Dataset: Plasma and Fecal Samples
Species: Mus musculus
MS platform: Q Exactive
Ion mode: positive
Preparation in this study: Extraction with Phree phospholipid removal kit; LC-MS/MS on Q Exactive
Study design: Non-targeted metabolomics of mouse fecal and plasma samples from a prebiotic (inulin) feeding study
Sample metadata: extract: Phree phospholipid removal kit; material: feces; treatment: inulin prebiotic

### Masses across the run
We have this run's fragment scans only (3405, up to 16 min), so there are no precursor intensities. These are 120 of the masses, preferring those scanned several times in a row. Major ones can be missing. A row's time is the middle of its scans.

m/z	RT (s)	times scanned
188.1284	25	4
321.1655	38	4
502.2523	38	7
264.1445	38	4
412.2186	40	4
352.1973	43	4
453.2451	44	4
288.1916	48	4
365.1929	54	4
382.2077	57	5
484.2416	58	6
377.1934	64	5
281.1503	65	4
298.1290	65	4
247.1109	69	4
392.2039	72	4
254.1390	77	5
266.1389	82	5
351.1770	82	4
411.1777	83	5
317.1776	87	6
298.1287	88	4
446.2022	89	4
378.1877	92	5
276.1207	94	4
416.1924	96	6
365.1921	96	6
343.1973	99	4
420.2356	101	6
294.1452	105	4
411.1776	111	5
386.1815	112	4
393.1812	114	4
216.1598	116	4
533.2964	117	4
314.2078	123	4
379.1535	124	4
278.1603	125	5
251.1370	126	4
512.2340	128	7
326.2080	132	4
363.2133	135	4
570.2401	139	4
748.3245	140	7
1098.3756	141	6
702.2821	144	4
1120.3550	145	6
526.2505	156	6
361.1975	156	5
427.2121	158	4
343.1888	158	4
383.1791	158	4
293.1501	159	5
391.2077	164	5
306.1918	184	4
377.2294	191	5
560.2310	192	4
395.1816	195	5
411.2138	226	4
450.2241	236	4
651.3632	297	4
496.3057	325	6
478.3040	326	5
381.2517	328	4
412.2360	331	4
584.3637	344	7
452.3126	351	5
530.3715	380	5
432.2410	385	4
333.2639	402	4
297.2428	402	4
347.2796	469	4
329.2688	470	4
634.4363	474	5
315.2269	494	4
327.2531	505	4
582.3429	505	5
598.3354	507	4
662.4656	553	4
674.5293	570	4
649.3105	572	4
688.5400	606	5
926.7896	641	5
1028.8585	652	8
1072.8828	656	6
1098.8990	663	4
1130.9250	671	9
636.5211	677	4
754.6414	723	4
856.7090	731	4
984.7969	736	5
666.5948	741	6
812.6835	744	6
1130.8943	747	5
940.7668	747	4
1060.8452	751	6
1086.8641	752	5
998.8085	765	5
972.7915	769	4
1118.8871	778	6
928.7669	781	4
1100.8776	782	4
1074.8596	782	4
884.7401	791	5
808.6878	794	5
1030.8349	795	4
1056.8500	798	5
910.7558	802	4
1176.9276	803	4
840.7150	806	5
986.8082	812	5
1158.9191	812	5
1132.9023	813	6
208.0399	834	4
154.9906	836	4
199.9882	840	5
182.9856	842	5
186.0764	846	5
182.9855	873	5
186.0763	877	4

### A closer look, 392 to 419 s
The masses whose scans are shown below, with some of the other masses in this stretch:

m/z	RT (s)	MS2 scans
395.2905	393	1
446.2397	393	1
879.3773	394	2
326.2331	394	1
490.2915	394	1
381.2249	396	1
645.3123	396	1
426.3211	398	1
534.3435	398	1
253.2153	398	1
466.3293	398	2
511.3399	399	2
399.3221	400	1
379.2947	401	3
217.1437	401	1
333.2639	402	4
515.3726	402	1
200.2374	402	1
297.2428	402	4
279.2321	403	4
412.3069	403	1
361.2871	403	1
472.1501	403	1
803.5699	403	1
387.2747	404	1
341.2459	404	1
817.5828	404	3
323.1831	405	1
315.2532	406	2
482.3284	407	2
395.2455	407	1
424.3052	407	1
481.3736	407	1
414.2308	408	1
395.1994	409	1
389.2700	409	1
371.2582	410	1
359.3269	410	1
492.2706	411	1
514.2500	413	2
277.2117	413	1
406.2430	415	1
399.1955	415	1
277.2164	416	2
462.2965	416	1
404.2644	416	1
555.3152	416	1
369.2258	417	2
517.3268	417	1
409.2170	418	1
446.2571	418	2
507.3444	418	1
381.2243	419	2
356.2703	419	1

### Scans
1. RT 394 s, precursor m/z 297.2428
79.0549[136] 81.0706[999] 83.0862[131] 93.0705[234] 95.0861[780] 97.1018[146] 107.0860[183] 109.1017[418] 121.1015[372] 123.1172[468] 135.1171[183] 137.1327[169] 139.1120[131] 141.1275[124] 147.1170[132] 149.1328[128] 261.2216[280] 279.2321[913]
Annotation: Ion formula C18H33O3+; adduct and structure open. (p = 1.00).
Annotated peaks:
79.0549: C6H7+
81.0706: C6H9+
83.0862: C6H11+
93.0705: C7H9+
95.0861: C7H11+
97.1018: C7H13+
107.0860: C8H11+
109.1017: C8H13+
121.1015: C9H13+
123.1172: C9H15+
135.1171: C10H15+
137.1327: C10H17+
139.1120: C9H15O+
141.1275: C9H17O+
147.1170: C11H15+
149.1328: C11H17+
261.2216: C18H29O+ loss of 2 H2O
279.2321: C18H31O2+ loss of H2O

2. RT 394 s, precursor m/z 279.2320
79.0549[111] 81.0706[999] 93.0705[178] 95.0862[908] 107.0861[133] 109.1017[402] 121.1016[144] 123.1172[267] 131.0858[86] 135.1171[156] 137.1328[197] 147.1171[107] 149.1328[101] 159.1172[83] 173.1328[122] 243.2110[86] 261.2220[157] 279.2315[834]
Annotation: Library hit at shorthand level: FA 18:3 | C18H30O2 | [M+H]+. Class: fatty acid.
Annotated peaks:
79.0549: C6H7+
81.0706: C6H9+
93.0705: C7H9+
95.0862: C7H11+
107.0861: C8H11+
109.1017: C8H13+
121.1016: C9H13+
123.1172: C9H15+
131.0858: C10H11+
135.1171: C10H15+
137.1328: C10H17+
147.1171: C11H15+
149.1328: C11H17+
243.2110: C18H27+ loss of 2 H2O
261.2220: C18H29O+ loss of H2O
279.2315: C18H31O2+ precursor

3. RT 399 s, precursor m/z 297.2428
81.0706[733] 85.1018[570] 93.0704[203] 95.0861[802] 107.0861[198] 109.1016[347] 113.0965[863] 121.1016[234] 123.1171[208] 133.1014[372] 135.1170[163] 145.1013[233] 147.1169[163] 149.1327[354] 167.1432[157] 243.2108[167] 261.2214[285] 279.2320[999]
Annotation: Ion formula C18H33O3+; adduct and structure open. (p = 1.00).
Annotated peaks:
81.0706: C6H9+
85.1018: C6H13+
93.0704: C7H9+
95.0861: C7H11+
107.0861: C8H11+
109.1016: C8H13+
113.0965: C7H13O+
121.1016: C9H13+
123.1171: C9H15+
133.1014: C10H13+
135.1170: C10H15+
145.1013: C11H13+
147.1169: C11H15+
149.1327: C11H17+
167.1432: C11H19O+
243.2108: C18H27+ loss of 3 H2O
261.2214: C18H29O+ loss of 2 H2O
279.2320: C18H31O2+ loss of H2O

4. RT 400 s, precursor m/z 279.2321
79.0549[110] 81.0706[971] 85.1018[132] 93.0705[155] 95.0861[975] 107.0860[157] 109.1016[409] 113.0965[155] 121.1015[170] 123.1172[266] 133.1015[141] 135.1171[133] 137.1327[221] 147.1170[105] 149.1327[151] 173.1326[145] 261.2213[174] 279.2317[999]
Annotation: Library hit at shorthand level: FA 18:3 | C18H30O2 | [M+H]+. (fatty acid).
Annotated peaks:
79.0549: C6H7+
81.0706: C6H9+
93.0705: C7H9+
95.0861: C7H11+
107.0860: C8H11+
109.1016: C8H13+
121.1015: C9H13+
123.1172: C9H15+
133.1015: C10H13+
135.1171: C10H15+
137.1327: C10H17+
147.1170: C11H15+
149.1327: C11H17+
261.2213: C18H29O+ loss of H2O
279.2317: C18H31O2+ precursor

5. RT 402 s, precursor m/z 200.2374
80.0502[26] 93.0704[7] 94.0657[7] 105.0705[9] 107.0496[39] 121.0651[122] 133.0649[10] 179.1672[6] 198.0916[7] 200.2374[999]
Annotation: Ion formula probably C13H30N+.

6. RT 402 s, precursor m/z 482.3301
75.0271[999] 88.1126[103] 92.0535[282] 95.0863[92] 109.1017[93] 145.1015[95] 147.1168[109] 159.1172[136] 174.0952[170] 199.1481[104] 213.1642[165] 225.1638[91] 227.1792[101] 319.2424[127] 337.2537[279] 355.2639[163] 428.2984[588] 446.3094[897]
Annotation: Likely formula C27H47NO4S ([M+H]+, ion C27H48NO4S+). (p = 0.95).
Annotated peaks:
75.0271: C3H7S+
88.1126: C5H14N+
92.0535: C3H10NS+
95.0863: C7H11+
109.1017: C8H13+
145.1015: C11H13+
147.1168: C11H15+
159.1172: C12H15+
174.0952: C8H16NOS+
199.1481: C15H19+
213.1642: C16H21+
225.1638: C17H21+
227.1792: C17H23+
319.2424: C24H31+
337.2537: C24H33O+
355.2639: C24H35O2+
428.2984: C27H42NOS+ loss of 3 H2O
446.3094: C27H44NO2S+ loss of 2 H2O
Candidates for C27H47NO4S [M+H]+, with the chance of each:
CSCCNC(=O)CCC(C)C1CCC2C3C(O)CC4CC(O)CCC4(C)C3CC(O)C12C (0.45)
CSCCNC(=O)CCC(C)C1CCC2C3C(O)C(O)C4CC(O)CCC4(C)C3CCC12C (0.14)
CSCCNC(=O)CCC(C)C1C(O)CC2C3C(O)CC4CC(O)CCC4(C)C3CCC21C (in silico) (0.03)
not listed (0.38)

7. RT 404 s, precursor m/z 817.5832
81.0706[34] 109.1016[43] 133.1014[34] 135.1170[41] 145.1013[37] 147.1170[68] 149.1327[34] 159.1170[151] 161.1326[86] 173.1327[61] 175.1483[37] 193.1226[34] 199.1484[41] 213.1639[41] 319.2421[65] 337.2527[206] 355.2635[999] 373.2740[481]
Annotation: Ion formula C48H81O10+; adduct and structure open. (p = 1.00).
Annotated peaks:
109.1016: C8H13+
135.1170: C10H15+
147.1170: C11H15+
159.1170: C12H15+
161.1326: C12H17+
173.1327: C13H17+
199.1484: C15H19+
213.1639: C16H21+
319.2421: C24H31+
337.2527: C24H33O+
355.2635: C24H35O2+
373.2740: C24H37O3+

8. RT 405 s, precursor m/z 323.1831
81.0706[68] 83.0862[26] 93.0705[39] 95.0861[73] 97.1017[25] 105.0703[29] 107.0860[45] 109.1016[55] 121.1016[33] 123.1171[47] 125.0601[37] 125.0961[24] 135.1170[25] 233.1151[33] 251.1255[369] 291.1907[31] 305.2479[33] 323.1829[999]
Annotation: Likely formula C16H28O5 ([M+Na]+, ion C16H28NaO5+). Another ion of the same compound would help confirm this. (p = 0.89).
Annotated peaks:
81.0706: C6H9+
83.0862: C6H11+
93.0705: C7H9+
95.0861: C7H11+
97.1017: C7H13+
105.0703: C8H9+
107.0860: C8H11+
109.1016: C8H13+
121.1016: C9H13+
123.1171: C9H15+
125.0601: C7H9O2+
125.0961: C8H13O+
135.1170: C10H15+
233.1151: C12H18NaO3+ loss of C4H10O2
251.1255: C12H20NaO4+ loss of C4H8O
323.1829: C16H28NaO5+ precursor

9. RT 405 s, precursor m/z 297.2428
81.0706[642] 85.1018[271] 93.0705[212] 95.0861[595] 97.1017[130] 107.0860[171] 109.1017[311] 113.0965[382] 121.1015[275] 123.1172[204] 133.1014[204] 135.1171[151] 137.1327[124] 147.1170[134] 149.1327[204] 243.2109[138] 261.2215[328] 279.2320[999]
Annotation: Ion formula C18H33O3+; adduct and structure open. (p = 1.00).
Annotated peaks:
81.0706: C6H9+
85.1018: C6H13+
93.0705: C7H9+
95.0861: C7H11+
97.1017: C7H13+
107.0860: C8H11+
109.1017: C8H13+
113.0965: C7H13O+
121.1015: C9H13+
123.1172: C9H15+
133.1014: C10H13+
135.1171: C10H15+
137.1327: C10H17+
147.1170: C11H15+
149.1327: C11H17+
243.2109: C18H27+ loss of 3 H2O
261.2215: C18H29O+ loss of 2 H2O
279.2320: C18H31O2+ loss of H2O

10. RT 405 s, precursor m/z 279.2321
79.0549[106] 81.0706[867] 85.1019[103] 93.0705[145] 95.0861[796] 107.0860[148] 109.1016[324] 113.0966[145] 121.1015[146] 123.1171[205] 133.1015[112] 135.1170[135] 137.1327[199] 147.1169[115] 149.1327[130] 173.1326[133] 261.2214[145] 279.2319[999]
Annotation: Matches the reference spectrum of FA 18:3: C18H30O2, ion [M+H]+. Class: fatty acid.
Annotated peaks:
79.0549: C6H7+
81.0706: C6H9+
93.0705: C7H9+
95.0861: C7H11+
107.0860: C8H11+
109.1016: C8H13+
121.1015: C9H13+
123.1171: C9H15+
133.1015: C10H13+
135.1170: C10H15+
137.1327: C10H17+
147.1169: C11H15+
149.1327: C11H17+
261.2214: C18H29O+ loss of H2O
279.2319: C18H31O2+ precursor

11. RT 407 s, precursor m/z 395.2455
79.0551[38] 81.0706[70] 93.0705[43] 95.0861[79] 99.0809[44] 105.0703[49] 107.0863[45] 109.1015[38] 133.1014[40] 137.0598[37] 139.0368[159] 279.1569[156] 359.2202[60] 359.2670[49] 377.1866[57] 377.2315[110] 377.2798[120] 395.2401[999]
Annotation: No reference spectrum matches. No formula scored well. Low-mass fragments fit 133.1014 C10H13+, 109.1015 C8H13+, 107.0863 C8H11+, 105.0703 C8H9+, 99.0809 C6H11O+, 95.0861 C7H11+, 93.0705 C7H9+, 81.0706 C6H9+, 79.0551 C6H7+.

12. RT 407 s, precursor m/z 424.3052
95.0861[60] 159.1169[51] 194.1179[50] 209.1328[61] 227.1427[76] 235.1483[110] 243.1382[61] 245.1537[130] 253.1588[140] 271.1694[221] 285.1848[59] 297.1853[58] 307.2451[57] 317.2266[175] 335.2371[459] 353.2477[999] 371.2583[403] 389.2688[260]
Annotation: [M+NH4]+ of C24H38O5; best candidate, uncertain: 7-Ketodeoxycholic acid, CC(CCC(=O)O)C1CCC2C3C(=O)CC4CC(O)CCC4(C)C3CC(O)C12C. (p = 0.66). Likely class: Steroids and steroid derivatives.
Annotated peaks:
95.0861: C7H11+
159.1169: C12H15+
194.1179: C11H16NO2+
209.1328: C16H17+
227.1427: C16H19O+
335.2371: C24H31O+
353.2477: C24H33O2+
371.2583: C24H35O3+ loss of 2 H2O + NH3
389.2688: C24H37O4+ loss of H2O + NH3
Candidates for C24H38O5 [M+NH4]+, with the chance of each:
7-Ketodeoxycholic acid, CC(CCC(=O)O)C1CCC2C3C(=O)CC4CC(O)CCC4(C)C3CC(O)C12C (0.66)
not listed (0.34)

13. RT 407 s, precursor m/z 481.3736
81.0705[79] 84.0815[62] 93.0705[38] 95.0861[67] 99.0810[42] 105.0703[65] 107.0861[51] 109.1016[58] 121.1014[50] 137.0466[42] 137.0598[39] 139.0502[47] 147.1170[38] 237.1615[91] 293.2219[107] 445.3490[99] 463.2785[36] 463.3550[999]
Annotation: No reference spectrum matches. No formula scored well. Low-mass fragments fit 121.1014 C9H13+, 109.1016 C8H13+, 107.0861 C8H11+, 105.0703 C8H9+, 95.0861 C7H11+, 84.0815 C5H10N+, 81.0705 C6H9+.

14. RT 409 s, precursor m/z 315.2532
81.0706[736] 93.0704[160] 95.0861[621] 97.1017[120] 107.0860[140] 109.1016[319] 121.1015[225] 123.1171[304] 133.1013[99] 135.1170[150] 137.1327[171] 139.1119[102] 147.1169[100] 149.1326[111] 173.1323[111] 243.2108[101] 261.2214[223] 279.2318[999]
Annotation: Likely formula C18H34O4 ([M+H]+, ion C18H35O4+). (p = 0.82).
Annotated peaks:
81.0706: C6H9+
93.0704: C7H9+
95.0861: C7H11+
97.1017: C7H13+
107.0860: C8H11+
109.1016: C8H13+
121.1015: C9H13+
123.1171: C9H15+
133.1013: C10H13+
135.1170: C10H15+
137.1327: C10H17+
139.1119: C9H15O+
147.1169: C11H15+
149.1326: C11H17+
173.1323: C13H17+
243.2108: C18H27+
261.2214: C18H29O+ loss of 3 H2O
279.2318: C18H31O2+ loss of 2 H2O
Candidates for C18H34O4 [M+H]+, with the chance of each:
18-hydroxy-(9,10)-epoxy-octadecanoate, O=C(O)CCCCCCCC1OC1CCCCCCCCO (0.10)
not listed (0.90)

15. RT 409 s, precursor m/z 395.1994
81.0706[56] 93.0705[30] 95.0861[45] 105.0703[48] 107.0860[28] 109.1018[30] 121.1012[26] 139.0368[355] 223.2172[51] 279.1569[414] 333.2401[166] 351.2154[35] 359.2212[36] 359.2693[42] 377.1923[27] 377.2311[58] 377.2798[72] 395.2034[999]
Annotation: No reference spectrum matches. No formula scored well. Low-mass fragments fit 121.1012 C9H13+, 109.1018 C8H13+, 107.0860 C8H11+, 105.0703 C8H9+, 95.0861 C7H11+, 93.0705 C7H9+, 81.0706 C6H9+.

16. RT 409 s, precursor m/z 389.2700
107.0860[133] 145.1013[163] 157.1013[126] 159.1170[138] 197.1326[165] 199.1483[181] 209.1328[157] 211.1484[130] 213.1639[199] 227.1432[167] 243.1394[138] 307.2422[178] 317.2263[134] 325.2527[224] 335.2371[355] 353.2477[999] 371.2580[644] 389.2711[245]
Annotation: Ion formula C24H37O4+; adduct and structure open. (p = 0.94). Likely class: Steroids and steroid derivatives. This scan alone may not settle the call.
Annotated peaks:
107.0860: C8H11+
145.1013: C11H13+
157.1013: C12H13+
159.1170: C12H15+
197.1326: C15H17+
199.1483: C15H19+
209.1328: C16H17+
211.1484: C16H19+
213.1639: C16H21+
227.1432: C16H19O+
243.1394: C16H19O2+
307.2422: C23H31+
317.2263: C24H29+
325.2527: C23H33O+ loss of CH2O2 + H2O
335.2371: C24H31O+ loss of 3 H2O
353.2477: C24H33O2+ loss of 2 H2O
371.2580: C24H35O3+ loss of H2O
389.2711: C24H37O4+ precursor

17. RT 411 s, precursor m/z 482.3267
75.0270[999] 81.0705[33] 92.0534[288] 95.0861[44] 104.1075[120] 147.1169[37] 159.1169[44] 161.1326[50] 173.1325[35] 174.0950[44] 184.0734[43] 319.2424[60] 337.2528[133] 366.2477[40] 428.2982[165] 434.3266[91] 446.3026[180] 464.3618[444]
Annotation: [M+H]+ of C27H47NO4S; best candidate, uncertain: CSCCNC(=O)CCC(C)C1CCC2C3C(O)C(O)C4CC(O)CCC4(C)C3CCC12C. (p = 0.56). Likely class: Steroids and steroid derivatives.
Annotated peaks:
75.0270: C3H7S+
92.0534: C3H10NS+
95.0861: C7H11+
104.1075: C5H14NO+
159.1169: C12H15+
161.1326: C12H17+
174.0950: C8H16NOS+
319.2424: C24H31+
337.2528: C24H33O+
366.2477: C21H36NO2S+
428.2982: C27H42NOS+ loss of 3 H2O
434.3266: C26H44NO4+ loss of CH4S
Candidates for C27H47NO4S [M+H]+, with the chance of each:
CSCCNC(=O)CCC(C)C1CCC2C3C(O)C(O)C4CC(O)CCC4(C)C3CCC12C (0.56)
CSCCNC(=O)CCC(C)C1CCC2C3C(O)CC4CC(O)CCC4(C)C3CC(O)C12C (0.17)
not listed (0.27)

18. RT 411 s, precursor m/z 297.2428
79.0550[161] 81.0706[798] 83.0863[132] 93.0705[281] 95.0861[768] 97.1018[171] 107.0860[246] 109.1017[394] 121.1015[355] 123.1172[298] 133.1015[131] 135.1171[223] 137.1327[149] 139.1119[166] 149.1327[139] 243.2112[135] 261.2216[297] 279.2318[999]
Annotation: Elutes with scan 14, and the two masses fit one molecule, C18H34O4, as [M+H]+ there and [M+H-H2O]+ here. That would make the ion C18H33O3+.
Annotated peaks:
79.0550: C6H7+
81.0706: C6H9+
83.0863: C6H11+
93.0705: C7H9+
95.0861: C7H11+
97.1018: C7H13+
107.0860: C8H11+
109.1017: C8H13+
121.1015: C9H13+
123.1172: C9H15+
133.1015: C10H13+
135.1171: C10H15+
137.1327: C10H17+
139.1119: C9H15O+
149.1327: C11H17+
243.2112: C18H27+ loss of 3 H2O
261.2216: C18H29O+ loss of 2 H2O
279.2318: C18H31O2+ loss of H2O

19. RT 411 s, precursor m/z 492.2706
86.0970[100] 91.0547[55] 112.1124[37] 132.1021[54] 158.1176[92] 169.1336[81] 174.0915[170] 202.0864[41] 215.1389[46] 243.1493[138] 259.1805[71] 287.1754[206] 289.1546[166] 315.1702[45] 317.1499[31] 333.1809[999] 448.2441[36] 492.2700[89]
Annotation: Ion formula probably C25H38N3O7+. (p = 0.52).
Annotated peaks:
86.0970: C5H12N+
91.0547: C7H7+
132.1021: C6H14NO2+
158.1176: C8H16NO2+
169.1336: C9H17N2O+
174.0915: C11H12NO+
202.0864: C12H12NO2+
215.1389: C10H19N2O3+
243.1493: C15H19N2O+
259.1805: C16H23N2O+
287.1754: C17H23N2O2+
289.1546: C16H21N2O3+
315.1702: C18H23N2O3+
333.1809: C18H25N2O4+
492.2700: C25H38N3O7+ precursor

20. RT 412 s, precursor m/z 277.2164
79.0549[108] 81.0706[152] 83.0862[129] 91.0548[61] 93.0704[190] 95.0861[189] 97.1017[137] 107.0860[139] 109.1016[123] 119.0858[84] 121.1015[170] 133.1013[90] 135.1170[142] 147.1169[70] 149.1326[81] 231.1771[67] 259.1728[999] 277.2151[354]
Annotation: Ion formula C18H29O2+; adduct and structure open. (p = 1.00). Likely class: Fatty Acyls.
Annotated peaks:
79.0549: C6H7+
81.0706: C6H9+
83.0862: C6H11+
91.0548: C7H7+
93.0704: C7H9+
95.0861: C7H11+
97.1017: C7H13+
107.0860: C8H11+
109.1016: C8H13+
119.0858: C9H11+
121.1015: C9H13+
133.1013: C10H13+
135.1170: C10H15+
147.1169: C11H15+
149.1326: C11H17+
277.2151: C18H29O2+ precursor

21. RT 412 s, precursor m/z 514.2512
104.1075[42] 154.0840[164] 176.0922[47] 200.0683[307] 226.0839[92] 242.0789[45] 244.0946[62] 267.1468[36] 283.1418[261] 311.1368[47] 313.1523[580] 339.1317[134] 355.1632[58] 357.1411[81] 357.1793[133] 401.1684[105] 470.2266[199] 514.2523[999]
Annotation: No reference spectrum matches. No formula scored well. Low-mass fragments fit 104.1075 C5H14NO+.

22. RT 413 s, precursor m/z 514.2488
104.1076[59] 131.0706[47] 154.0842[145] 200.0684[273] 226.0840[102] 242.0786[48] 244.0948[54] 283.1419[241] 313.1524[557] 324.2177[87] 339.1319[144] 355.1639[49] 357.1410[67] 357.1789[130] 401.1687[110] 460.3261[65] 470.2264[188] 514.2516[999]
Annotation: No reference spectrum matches. No formula scored well. Low-mass fragments fit 131.0706 C6H11O3+, 104.1076 C5H14NO+.

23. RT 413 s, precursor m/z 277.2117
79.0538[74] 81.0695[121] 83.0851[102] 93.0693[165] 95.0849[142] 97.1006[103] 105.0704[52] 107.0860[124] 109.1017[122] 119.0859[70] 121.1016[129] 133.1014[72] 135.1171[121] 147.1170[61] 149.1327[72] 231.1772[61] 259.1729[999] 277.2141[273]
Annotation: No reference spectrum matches. No formula scored well. Low-mass fragments fit 95.0849 C7H11+, 83.0851 C6H11+, 81.0695 C6H9+.

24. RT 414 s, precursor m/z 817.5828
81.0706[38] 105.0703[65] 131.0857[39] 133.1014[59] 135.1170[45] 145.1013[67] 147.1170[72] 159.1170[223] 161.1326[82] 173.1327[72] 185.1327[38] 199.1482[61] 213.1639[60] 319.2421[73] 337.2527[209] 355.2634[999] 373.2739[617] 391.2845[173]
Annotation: Ion formula C48H81O10+; adduct and structure open. (p = 1.00).
Annotated peaks:
105.0703: C8H9+
133.1014: C10H13+
135.1170: C10H15+
145.1013: C11H13+
147.1170: C11H15+
159.1170: C12H15+
161.1326: C12H17+
173.1327: C13H17+
199.1482: C15H19+
213.1639: C16H21+
319.2421: C24H31+
337.2527: C24H33O+
355.2634: C24H35O2+
373.2739: C24H37O3+
391.2845: C24H39O4+

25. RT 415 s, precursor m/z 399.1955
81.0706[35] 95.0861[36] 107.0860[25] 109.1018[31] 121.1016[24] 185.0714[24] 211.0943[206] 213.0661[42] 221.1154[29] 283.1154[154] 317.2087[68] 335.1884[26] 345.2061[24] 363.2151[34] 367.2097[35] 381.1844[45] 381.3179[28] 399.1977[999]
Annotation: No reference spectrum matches. No formula scored well. Precursor loses H2O to 381.1844. Low-mass fragments fit 121.1016 C9H13+, 109.1018 C8H13+, 107.0860 C8H11+, 95.0861 C7H11+, 81.0706 C6H9+.

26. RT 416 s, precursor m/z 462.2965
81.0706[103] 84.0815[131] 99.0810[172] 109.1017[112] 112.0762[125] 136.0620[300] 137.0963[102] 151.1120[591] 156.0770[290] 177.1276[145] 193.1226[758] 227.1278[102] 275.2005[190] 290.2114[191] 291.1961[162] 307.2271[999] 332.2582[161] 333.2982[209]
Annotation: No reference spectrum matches. Ranked ion formulas (unconfirmed): C25H40N3O5+, score 0.42. Low-mass fragments fit 156.0770 C6H10N3O2+, 151.1120 C10H15O+, 137.0963 C9H13O+, 136.0620 C5H6N5+, 112.0762 C6H10NO+, 109.1017 C8H13+, 99.0810 C6H11O+, 84.0815 C5H10N+, 81.0706 C6H9+. Commonly read as 136.0620 (protonated adenine), though other structures fit.

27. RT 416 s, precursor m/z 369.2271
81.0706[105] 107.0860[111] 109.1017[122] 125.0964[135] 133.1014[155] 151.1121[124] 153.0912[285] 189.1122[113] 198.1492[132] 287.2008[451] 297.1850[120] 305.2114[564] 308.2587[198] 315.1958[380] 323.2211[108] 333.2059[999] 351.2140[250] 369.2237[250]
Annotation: Ion formula C20H33O6+; adduct and structure open. (p = 0.99).
Annotated peaks:
81.0706: C6H9+
107.0860: C8H11+
109.1017: C8H13+
125.0964: C8H13O+
133.1014: C10H13+
151.1121: C10H15O+
153.0912: C9H13O2+
189.1122: C9H17O4+
287.2008: C19H27O2+
297.1850: C20H25O2+
305.2114: C19H29O3+ loss of CH2O2 + H2O
315.1958: C20H27O3+ loss of 3 H2O
323.2211: C19H31O4+ loss of CH2O2
333.2059: C20H29O4+ loss of 2 H2O
369.2237: C20H33O6+ precursor

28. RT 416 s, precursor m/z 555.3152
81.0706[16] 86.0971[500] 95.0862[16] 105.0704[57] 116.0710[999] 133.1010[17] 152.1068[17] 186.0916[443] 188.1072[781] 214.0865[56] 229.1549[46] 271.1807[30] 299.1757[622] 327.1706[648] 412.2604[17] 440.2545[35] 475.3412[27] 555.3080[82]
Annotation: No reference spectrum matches. No formula scored well. Low-mass fragments fit 116.0710 C5H10NO2+, 105.0704 C8H9+, 86.0971 C5H12N+. Commonly read as 86.0971 (leucine or isoleucine immonium), though other structures fit.

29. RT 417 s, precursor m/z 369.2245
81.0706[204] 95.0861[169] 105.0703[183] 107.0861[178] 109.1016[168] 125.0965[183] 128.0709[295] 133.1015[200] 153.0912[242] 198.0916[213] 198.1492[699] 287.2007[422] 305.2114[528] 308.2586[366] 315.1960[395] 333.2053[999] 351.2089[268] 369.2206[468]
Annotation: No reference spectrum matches. No formula scored well. Precursor loses 2 H2O to 333.2053. Low-mass fragments fit 133.1015 C10H13+, 128.0709 C6H10NO2+, 125.0965 C8H13O+, 109.1016 C8H13+, 107.0861 C8H11+, 105.0703 C8H9+, 95.0861 C7H11+, 81.0706 C6H9+.

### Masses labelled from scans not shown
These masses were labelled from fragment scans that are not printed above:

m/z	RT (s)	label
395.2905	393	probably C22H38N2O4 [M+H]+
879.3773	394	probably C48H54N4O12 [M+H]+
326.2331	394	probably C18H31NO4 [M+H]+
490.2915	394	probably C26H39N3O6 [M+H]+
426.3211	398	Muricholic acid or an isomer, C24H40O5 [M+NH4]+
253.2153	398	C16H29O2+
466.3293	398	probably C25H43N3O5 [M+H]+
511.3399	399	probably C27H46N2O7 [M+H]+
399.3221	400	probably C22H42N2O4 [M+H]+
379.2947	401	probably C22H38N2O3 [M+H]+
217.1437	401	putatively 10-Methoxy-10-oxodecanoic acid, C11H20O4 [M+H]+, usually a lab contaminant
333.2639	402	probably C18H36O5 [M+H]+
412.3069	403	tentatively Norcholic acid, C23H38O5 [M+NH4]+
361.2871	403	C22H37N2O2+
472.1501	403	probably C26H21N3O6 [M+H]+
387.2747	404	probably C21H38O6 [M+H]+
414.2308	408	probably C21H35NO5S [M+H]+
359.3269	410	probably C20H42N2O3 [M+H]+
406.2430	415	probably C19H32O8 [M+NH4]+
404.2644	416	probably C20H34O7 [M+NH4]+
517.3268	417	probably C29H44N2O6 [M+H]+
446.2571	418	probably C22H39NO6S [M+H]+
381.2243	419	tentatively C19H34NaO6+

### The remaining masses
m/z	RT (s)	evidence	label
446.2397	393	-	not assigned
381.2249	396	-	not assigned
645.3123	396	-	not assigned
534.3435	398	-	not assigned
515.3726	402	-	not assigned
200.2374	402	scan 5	tentatively C13H30N+
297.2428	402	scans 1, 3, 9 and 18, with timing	probably [M+H-2H2O]+ of the molecule that gives 333.2639 (C18H36O5)
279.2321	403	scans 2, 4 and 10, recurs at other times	putatively FA 18:3, C18H30O2 [M+H]+ (perhaps background, or a peak's tail)
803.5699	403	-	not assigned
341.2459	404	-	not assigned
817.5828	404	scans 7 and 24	C48H81O10+
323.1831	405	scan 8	probably C16H28O5 [M+Na]+
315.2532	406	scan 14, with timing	probably [M+H-H2O]+ of the molecule that gives 333.2639 (C18H36O5)
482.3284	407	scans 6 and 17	tentatively CSCCNC(=O)CCC(C)C1CCC2C3C(O)C(O)C4CC(O)CCC4(C)C3CCC12C, C27H47NO4S [M+H]+
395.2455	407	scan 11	not assigned
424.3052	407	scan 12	tentatively 7-Ketodeoxycholic acid, C24H38O5 [M+NH4]+
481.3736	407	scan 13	not assigned
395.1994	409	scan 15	not assigned
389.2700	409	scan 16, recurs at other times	probably C24H37O4+ (perhaps background, or a peak's tail)
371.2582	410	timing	probably [M+H-2H2O]+ of the molecule that gives 424.3052 (tentatively 7-Ketodeoxycholic acid)
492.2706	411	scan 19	tentatively C25H38N3O7+
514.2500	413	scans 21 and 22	not assigned
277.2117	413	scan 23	not assigned
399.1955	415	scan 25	not assigned
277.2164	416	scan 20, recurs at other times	C18H29O2+ (perhaps background, or a peak's tail)
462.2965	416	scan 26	not assigned
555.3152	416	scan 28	not assigned
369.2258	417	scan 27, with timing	probably [M+H-H2O]+ of the molecule that gives 404.2644 (C20H34O7)
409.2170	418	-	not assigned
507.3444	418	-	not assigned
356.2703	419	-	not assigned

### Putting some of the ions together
- At 402 s, 3 masses probably come from one molecule, C18H36O5: 333.2639 [M+H]+, 315.2532 [M+H-H2O]+ and 297.2428 [M+H-2H2O]+.
- At 407 s, 2 masses probably come from one molecule, tentatively 7-Ketodeoxycholic acid (C24H38O5): 424.3052 [M+NH4]+ and 371.2582 [M+H-2H2O]+.
- At 416 s, 2 masses probably come from one molecule, C20H34O7: 404.2644 [M+NH4]+ and 369.2258 [M+H-H2O]+.